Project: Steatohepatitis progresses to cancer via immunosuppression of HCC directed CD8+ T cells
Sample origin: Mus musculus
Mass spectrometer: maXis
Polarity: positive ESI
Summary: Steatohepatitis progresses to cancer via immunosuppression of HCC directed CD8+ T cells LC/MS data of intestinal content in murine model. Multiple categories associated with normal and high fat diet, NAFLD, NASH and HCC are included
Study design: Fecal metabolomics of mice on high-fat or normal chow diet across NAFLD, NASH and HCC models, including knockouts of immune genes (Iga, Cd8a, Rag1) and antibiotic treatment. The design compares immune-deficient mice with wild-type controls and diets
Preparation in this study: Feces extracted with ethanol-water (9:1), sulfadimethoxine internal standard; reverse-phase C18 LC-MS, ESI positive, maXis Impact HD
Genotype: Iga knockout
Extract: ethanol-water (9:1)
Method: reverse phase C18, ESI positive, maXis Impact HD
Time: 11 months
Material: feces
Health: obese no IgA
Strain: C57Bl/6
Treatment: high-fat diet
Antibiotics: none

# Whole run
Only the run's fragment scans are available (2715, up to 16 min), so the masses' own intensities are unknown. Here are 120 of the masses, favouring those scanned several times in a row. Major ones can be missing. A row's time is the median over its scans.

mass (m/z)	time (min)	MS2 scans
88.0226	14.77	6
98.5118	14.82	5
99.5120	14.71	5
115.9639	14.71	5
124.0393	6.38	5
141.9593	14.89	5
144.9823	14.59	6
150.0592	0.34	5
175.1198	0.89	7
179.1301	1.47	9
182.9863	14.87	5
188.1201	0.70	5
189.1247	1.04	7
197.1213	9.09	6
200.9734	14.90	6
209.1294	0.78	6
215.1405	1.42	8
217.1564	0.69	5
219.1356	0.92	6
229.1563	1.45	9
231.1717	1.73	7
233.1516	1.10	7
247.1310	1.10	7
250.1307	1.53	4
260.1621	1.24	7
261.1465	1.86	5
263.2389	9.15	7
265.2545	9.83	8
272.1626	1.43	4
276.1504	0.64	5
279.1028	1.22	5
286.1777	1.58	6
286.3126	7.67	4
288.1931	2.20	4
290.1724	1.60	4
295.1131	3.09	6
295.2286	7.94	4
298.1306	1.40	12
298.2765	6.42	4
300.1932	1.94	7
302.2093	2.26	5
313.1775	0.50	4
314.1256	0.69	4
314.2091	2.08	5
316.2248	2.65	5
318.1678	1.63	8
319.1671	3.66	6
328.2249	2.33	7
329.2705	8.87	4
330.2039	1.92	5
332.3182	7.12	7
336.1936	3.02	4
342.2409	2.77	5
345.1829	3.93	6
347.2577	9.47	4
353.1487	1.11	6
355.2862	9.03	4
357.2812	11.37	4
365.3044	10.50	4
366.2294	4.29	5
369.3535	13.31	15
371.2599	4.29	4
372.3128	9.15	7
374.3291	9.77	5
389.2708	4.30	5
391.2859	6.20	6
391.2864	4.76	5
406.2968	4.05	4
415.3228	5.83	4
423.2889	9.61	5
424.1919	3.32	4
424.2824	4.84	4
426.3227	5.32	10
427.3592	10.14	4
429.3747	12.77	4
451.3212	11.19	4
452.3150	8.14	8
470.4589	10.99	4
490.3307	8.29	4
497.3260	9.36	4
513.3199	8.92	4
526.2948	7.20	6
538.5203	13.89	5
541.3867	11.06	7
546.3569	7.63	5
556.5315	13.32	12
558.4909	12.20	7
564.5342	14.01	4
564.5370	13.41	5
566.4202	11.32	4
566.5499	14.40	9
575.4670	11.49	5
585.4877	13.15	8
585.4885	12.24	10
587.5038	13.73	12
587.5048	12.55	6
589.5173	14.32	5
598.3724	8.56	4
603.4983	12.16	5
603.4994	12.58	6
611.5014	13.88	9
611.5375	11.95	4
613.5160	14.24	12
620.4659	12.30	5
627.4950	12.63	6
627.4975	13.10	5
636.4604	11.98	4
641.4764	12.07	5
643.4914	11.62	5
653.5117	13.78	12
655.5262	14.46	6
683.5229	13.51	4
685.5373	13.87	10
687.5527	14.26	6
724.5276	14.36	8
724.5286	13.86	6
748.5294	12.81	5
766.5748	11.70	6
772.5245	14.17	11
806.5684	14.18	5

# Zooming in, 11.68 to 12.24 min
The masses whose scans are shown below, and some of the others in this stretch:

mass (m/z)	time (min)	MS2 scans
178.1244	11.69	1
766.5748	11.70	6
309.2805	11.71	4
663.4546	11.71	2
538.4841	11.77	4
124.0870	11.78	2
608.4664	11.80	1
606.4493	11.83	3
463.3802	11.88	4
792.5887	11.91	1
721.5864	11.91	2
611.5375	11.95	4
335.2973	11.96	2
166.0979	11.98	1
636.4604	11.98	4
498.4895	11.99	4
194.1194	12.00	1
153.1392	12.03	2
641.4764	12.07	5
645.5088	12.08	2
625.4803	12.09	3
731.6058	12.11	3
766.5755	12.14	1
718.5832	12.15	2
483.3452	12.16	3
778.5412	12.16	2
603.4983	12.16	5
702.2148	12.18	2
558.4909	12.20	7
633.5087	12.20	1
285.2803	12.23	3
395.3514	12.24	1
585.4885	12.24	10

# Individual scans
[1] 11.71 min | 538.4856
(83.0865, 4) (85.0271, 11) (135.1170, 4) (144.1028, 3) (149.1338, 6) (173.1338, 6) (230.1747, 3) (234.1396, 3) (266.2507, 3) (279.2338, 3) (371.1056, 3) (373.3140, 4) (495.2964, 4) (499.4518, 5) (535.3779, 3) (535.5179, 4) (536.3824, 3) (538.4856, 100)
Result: Fragments with one fitting formula: 149.1338 C11H17+, 135.1170 C10H15+, 83.0865 C6H11+.

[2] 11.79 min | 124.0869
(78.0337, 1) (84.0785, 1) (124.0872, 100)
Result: Ion formula probably C6H10N3+. A better scan would help confirm this.

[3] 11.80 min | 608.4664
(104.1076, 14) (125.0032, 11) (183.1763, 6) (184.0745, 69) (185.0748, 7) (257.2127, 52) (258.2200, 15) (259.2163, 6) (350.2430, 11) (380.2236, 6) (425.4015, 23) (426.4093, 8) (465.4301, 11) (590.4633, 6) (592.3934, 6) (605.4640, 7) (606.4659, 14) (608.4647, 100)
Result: [M+H]+ of LPC 24:0, C32H66NO7P (rule-based lipid annotation). The spectrum gives chain length, not branching or attachment site.
Assigned peaks: 104.1076 = C5H14NO+; 257.2127 = C15H29O3+; 258.2200 = C18H28N+; 350.2430 = C17H37NO4P+; 380.2236 = C17H35NO6P+; 425.4015 = C27H53O3+; 426.4093 = C30H52N+; 465.4301 = C30H57O3+; 608.4647 = C32H67NO7P+ precursor

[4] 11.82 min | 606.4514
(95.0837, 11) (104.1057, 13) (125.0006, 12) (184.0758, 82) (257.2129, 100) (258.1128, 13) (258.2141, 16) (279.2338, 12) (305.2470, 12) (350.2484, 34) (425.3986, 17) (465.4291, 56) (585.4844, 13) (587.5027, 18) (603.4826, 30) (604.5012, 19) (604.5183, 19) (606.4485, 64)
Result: Ion formula probably C32H65NO7P+.
Assigned peaks: 104.1057 = C5H14NO+; 125.0006 = C2H6O4P+; 184.0758 = C12H10NO+; 257.2129 = C15H29O3+; 279.2338 = C18H31O2+; 305.2470 = C20H33O2+; 350.2484 = C17H37NO4P+; 425.3986 = C27H53O3+; 465.4291 = C30H57O3+; 606.4485 = C32H65NO7P+ precursor

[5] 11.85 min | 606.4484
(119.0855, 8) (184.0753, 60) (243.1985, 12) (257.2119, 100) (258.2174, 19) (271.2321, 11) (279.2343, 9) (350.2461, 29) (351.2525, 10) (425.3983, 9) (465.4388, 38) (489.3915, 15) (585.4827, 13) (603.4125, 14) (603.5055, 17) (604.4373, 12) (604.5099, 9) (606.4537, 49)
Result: Lipid: LPC 24:1 (C32H64NO7P, [M+H]+).
Assigned peaks: 119.0855 = C9H11+; 184.0753 = C12H10NO+; 257.2119 = C15H29O3+; 279.2343 = C18H31O2+; 350.2461 = C17H37NO4P+; 425.3983 = C27H53O3+; 489.3915 = C31H53O4+; 606.4537 = C32H65NO7P+ precursor

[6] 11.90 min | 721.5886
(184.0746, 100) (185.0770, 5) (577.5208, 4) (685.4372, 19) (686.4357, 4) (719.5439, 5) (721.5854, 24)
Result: Ion C39H82N2O7P+, likely [M+H]+ of C39H81N2O7P; structure open. A better scan would help confirm this.

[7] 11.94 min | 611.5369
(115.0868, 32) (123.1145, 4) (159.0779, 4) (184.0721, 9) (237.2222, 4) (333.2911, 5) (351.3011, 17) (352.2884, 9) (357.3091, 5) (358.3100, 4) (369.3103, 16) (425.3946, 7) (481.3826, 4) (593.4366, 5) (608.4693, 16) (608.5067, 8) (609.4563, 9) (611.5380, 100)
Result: Ion C36H71N2O5+, likely [M+H]+ of C36H70N2O5; structure open.
Assigned peaks: 115.0868 = C5H11N2O+; 159.0779 = C6H11N2O3+; 237.2222 = C16H29O+; 333.2911 = C21H37N2O+; 351.3011 = C21H39N2O2+; 357.3091 = C20H41N2O3+; 369.3103 = C21H41N2O3+; 611.5380 = C36H71N2O5+ precursor
Possible structures for C36H70N2O5 [M+H]+ (probability): CCCCCCCCCCCCCC(CC(=O)NC(CCCN)C(=O)O)OC(=O)CCCCCCCCCCCC(C)C (in silico), p=0.09; NAOrn 15:0/16:0, CCCCCCCCCCCCCCC(=O)OC(CCCCCCCC)CCCCCCC(=O)NC(CCCN)C(=O)O, p=0.07; CCCCCCCCCCCCCCC(=O)OC(CCCCCCCCCCCCC)CC(=O)NC(CCCN)C(=O)O (in silico), p=0.04; CC(C)CCCCCCCCCCCC(=O)OC(CCCCCCCCCCC(C)C)CC(=O)NC(CCCN)C(=O)O (in silico), p=0.03; something else, p=0.77

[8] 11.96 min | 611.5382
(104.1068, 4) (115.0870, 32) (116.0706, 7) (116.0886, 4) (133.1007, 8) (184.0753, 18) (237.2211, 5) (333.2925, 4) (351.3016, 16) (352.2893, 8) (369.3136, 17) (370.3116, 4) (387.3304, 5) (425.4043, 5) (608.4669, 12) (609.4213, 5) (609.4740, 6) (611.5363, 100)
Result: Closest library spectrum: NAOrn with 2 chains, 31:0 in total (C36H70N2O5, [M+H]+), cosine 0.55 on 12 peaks; too weak to name it. Fragments with one fitting formula: 116.0706 C5H10NO2+, 115.0870 C5H11N2O+, 104.1068 C5H14NO+.

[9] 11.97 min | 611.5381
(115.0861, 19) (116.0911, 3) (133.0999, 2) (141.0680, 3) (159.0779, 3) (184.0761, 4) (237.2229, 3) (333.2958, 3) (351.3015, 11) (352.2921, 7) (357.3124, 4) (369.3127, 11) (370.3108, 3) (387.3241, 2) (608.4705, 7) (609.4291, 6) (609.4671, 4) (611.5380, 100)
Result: Ion C36H71N2O5+, likely [M+H]+ of C36H70N2O5; structure open.
Assigned peaks: 115.0861 = C5H11N2O+; 133.0999 = C10H13+; 159.0779 = C6H11N2O3+; 184.0761 = C12H10NO+; 237.2229 = C16H29O+; 351.3015 = C21H39N2O2+; 357.3124 = C20H41N2O3+; 369.3127 = C21H41N2O3+; 387.3241 = C21H43N2O4+; 611.5380 = C36H71N2O5+ precursor
Possible structures for C36H70N2O5 [M+H]+ (probability): CCCCCCCCCCCCCC(CC(=O)NC(CCCN)C(=O)O)OC(=O)CCCCCCCCCCCC(C)C (in silico), p=0.08; CCCCCCCCCCCCCCC(=O)OC(CCCCCCCCCCCCC)CC(=O)NC(CCCN)C(=O)O (in silico), p=0.03; CC(C)CCCCCCCCCCCC(=O)OC(CCCCCCCCCCC(C)C)CC(=O)NC(CCCN)C(=O)O (in silico), p=0.03; something else, p=0.86

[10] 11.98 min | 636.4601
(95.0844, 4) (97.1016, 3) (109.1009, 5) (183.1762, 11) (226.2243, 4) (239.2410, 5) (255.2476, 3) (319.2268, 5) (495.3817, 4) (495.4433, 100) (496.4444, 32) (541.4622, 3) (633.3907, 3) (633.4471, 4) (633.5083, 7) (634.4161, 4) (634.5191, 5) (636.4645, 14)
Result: Level 3: PE 28:0 | C33H66NO8P | [M+H]+.
Assigned peaks: 109.1009 = C8H13+; 183.1762 = C12H23O+; 319.2268 = C20H31O3+; 495.3817 = C26H56O6P+; 495.4433 = C31H59O4+; 636.4645 = C33H67NO8P+ precursor

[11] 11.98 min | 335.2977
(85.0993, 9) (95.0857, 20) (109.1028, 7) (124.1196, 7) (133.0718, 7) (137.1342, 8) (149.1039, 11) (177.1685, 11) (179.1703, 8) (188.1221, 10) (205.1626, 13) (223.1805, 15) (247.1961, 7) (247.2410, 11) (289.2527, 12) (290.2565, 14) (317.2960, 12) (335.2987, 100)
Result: Precursor loses C2H6O to 289.2527. Fragments with one fitting formula: 95.0857 C7H11+.

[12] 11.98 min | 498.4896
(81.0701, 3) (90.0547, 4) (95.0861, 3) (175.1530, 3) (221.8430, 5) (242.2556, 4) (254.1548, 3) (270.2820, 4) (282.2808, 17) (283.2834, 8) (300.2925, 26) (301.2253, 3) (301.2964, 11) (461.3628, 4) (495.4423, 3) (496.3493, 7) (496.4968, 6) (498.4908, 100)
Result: Candidate ion formulas, none certain: C31H64NO3+, score 0.65. If C31H64NO3+: assigned product ions: 300.2925 C18H38NO2+, 282.2808 C18H36NO+, 270.2820 C17H36NO+, 95.0861 C7H11+, 90.0547 C3H8NO2+, 81.0701 C6H9+.

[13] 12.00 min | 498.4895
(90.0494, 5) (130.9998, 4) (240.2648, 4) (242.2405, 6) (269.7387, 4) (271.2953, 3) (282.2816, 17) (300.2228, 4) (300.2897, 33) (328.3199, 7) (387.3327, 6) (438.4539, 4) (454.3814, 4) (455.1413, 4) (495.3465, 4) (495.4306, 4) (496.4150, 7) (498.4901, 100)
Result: Candidate ion formulas, none certain: C31H64NO3+, score 0.14.

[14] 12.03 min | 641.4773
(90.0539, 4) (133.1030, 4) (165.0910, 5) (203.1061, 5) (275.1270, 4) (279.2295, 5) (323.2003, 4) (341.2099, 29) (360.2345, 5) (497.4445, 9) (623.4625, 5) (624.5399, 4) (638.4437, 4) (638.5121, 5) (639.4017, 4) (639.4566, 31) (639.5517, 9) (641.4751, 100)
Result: Ion formula probably C40H65O6+. A better scan would help confirm this.

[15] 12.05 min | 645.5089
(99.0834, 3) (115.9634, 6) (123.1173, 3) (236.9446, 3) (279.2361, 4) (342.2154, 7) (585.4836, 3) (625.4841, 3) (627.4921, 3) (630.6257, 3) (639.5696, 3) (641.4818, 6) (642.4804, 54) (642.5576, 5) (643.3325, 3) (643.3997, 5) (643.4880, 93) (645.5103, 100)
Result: Ion formula probably C38H70NaO6+. A better scan would help confirm this.

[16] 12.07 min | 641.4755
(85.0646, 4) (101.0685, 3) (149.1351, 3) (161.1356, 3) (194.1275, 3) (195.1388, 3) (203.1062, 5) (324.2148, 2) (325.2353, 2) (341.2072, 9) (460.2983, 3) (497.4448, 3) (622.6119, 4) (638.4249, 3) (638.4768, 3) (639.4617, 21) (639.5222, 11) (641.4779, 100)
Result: Ion formula probably C40H65O6+. A better scan would help confirm this.

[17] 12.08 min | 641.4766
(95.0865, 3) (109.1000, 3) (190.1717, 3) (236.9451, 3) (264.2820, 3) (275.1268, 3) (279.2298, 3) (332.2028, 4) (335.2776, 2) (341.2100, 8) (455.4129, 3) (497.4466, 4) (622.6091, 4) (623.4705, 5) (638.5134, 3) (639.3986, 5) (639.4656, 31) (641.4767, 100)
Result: Ion formula probably C40H65O6+. A better scan would help confirm this.

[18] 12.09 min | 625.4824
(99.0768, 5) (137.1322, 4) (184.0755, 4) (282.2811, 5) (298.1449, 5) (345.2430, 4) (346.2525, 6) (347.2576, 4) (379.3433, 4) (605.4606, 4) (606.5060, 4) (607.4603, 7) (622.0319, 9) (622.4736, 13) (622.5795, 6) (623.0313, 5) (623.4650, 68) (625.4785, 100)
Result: Ion formula probably C40H65O5+. A better scan would help confirm this.

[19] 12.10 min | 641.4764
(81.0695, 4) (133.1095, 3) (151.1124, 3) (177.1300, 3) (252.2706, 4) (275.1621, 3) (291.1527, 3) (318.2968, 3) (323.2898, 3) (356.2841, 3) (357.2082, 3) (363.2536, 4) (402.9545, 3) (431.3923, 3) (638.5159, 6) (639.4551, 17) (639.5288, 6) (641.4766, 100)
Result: Ion formula probably C40H65O6+. A better scan would help confirm this.

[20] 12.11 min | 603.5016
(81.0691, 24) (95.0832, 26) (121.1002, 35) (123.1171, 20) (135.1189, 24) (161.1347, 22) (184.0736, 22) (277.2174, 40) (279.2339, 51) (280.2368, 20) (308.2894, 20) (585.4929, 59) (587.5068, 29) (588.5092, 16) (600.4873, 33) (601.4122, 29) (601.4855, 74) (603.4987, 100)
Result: Ion formula probably C38H67O5+.

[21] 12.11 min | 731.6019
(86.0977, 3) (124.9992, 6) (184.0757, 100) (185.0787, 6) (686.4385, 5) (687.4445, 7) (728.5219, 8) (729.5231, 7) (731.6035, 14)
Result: Composition C41H84N2O6P+; not identified further. Class: Sphingolipids.
Assigned peaks: 184.0757 = C12H10NO+; 731.6035 = C41H84N2O6P+ precursor

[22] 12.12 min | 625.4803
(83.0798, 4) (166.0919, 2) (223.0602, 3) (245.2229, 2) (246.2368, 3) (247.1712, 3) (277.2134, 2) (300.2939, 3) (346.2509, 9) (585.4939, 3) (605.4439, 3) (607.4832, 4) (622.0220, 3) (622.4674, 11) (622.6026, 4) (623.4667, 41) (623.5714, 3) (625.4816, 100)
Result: Ion formula probably C40H65O5+. A better scan would help confirm this.

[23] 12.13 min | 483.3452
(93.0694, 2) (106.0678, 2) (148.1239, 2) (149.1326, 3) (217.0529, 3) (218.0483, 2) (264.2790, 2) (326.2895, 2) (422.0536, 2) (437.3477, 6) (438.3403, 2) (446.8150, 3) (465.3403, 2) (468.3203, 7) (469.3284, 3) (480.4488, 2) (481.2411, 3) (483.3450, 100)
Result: Ion formula probably C31H47O4+. A better scan would help confirm this.

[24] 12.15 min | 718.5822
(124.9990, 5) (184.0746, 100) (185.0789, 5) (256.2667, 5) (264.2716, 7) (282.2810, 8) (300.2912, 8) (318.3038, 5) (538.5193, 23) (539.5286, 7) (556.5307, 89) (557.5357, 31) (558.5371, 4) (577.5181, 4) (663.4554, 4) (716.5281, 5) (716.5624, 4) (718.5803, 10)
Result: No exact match. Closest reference: HexCer 36:0;O4 ([M+H]+ 762.6090), shifted by -44.0262 (-C2H4O). So [M+H]+ of C40H79NO9. The link is tentative.
Assigned peaks: 184.0746 = C12H10NO+; 282.2810 = C18H36NO+; 300.2912 = C18H38NO2+; 538.5193 = C34H68NO3+; 718.5803 = C40H80NO9+ precursor

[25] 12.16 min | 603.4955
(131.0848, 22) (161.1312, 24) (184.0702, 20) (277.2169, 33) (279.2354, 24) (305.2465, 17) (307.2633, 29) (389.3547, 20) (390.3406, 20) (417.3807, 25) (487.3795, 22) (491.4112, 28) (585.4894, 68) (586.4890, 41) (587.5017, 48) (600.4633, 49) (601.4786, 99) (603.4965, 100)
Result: Ion formula probably C38H67O5+. A better scan would help confirm this.

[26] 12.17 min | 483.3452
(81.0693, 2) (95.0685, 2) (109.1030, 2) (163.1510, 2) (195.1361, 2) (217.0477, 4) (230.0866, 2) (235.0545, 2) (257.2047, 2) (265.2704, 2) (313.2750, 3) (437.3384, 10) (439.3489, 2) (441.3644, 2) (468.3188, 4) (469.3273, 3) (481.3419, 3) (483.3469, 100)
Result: Ion formula probably C31H47O4+. A better scan would help confirm this.

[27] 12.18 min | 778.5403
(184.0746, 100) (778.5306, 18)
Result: phosphatidylcholine; PC 36:6; C44H76NO8P; [M+H]+. Only the total of carbons and double bonds is known.

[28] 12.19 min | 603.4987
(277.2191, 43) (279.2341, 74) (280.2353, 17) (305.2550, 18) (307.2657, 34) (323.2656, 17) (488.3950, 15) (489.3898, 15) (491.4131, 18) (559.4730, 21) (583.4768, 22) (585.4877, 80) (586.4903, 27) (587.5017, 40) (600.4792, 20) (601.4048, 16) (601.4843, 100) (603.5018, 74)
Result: Ion formula probably C38H67O5+.
Assigned peaks: 277.2191 = C18H29O2+; 279.2341 = C18H31O2+; 307.2657 = C20H35O2+; 489.3898 = C31H53O4+; 491.4131 = C31H55O4+; 559.4730 = C36H63O4+; 585.4877 = C38H65O4+; 603.5018 = C38H67O5+ precursor
Possible structures for C38H66O5 [M+H]+ (probability): 1-(3-hexadecanoyl-2,4,6-trihydroxyphenyl)hexadecan-1-one, CCCCCCCCCCCCCCCC(=O)c1c(O)cc(O)c(C(=O)CCCCCCCCCCCCCCC)c1O, p=0.14; something else, p=0.86

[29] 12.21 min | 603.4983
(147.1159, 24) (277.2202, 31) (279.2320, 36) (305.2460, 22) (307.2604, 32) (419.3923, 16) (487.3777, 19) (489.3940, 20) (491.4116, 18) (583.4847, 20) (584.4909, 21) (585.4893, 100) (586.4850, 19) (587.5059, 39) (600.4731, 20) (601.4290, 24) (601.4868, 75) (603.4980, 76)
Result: Ion formula probably C38H67O5+.

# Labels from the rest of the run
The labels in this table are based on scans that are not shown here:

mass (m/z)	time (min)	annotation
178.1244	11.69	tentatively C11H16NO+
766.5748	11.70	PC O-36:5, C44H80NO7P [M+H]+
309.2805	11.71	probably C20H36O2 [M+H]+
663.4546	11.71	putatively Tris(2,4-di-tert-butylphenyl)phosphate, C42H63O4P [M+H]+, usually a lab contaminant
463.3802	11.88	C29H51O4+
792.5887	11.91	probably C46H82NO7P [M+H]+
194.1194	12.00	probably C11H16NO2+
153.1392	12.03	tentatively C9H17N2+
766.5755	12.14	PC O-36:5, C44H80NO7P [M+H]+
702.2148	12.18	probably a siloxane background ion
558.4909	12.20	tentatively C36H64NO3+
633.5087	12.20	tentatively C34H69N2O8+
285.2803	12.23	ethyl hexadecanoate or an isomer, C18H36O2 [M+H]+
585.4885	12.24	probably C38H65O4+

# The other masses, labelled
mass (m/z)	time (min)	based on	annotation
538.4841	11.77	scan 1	not assigned
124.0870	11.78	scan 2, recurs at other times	tentatively C6H10N3+ (perhaps background, or a peak's tail)
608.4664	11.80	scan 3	LPC 24:0, C32H66NO7P [M+H]+
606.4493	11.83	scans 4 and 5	LPC 24:1, C32H64NO7P [M+H]+
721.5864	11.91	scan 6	probably C39H81N2O7P [M+H]+
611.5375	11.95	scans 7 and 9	probably C36H70N2O5 [M+H]+
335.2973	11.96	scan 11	not assigned
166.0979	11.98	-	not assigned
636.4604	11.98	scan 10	PE 28:0, C33H66NO8P [M+H]+
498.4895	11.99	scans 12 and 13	not assigned
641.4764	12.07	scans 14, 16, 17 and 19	tentatively C40H65O6+
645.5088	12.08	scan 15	tentatively C38H70NaO6+
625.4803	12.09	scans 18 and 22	tentatively C40H65O5+
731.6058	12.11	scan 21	C41H84N2O6P+
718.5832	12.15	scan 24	probably C40H79NO9 [M+H]+
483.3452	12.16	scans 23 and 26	tentatively C31H47O4+
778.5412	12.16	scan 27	PC 36:6, C44H76NO8P [M+H]+
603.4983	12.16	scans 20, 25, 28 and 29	tentatively C38H67O5+
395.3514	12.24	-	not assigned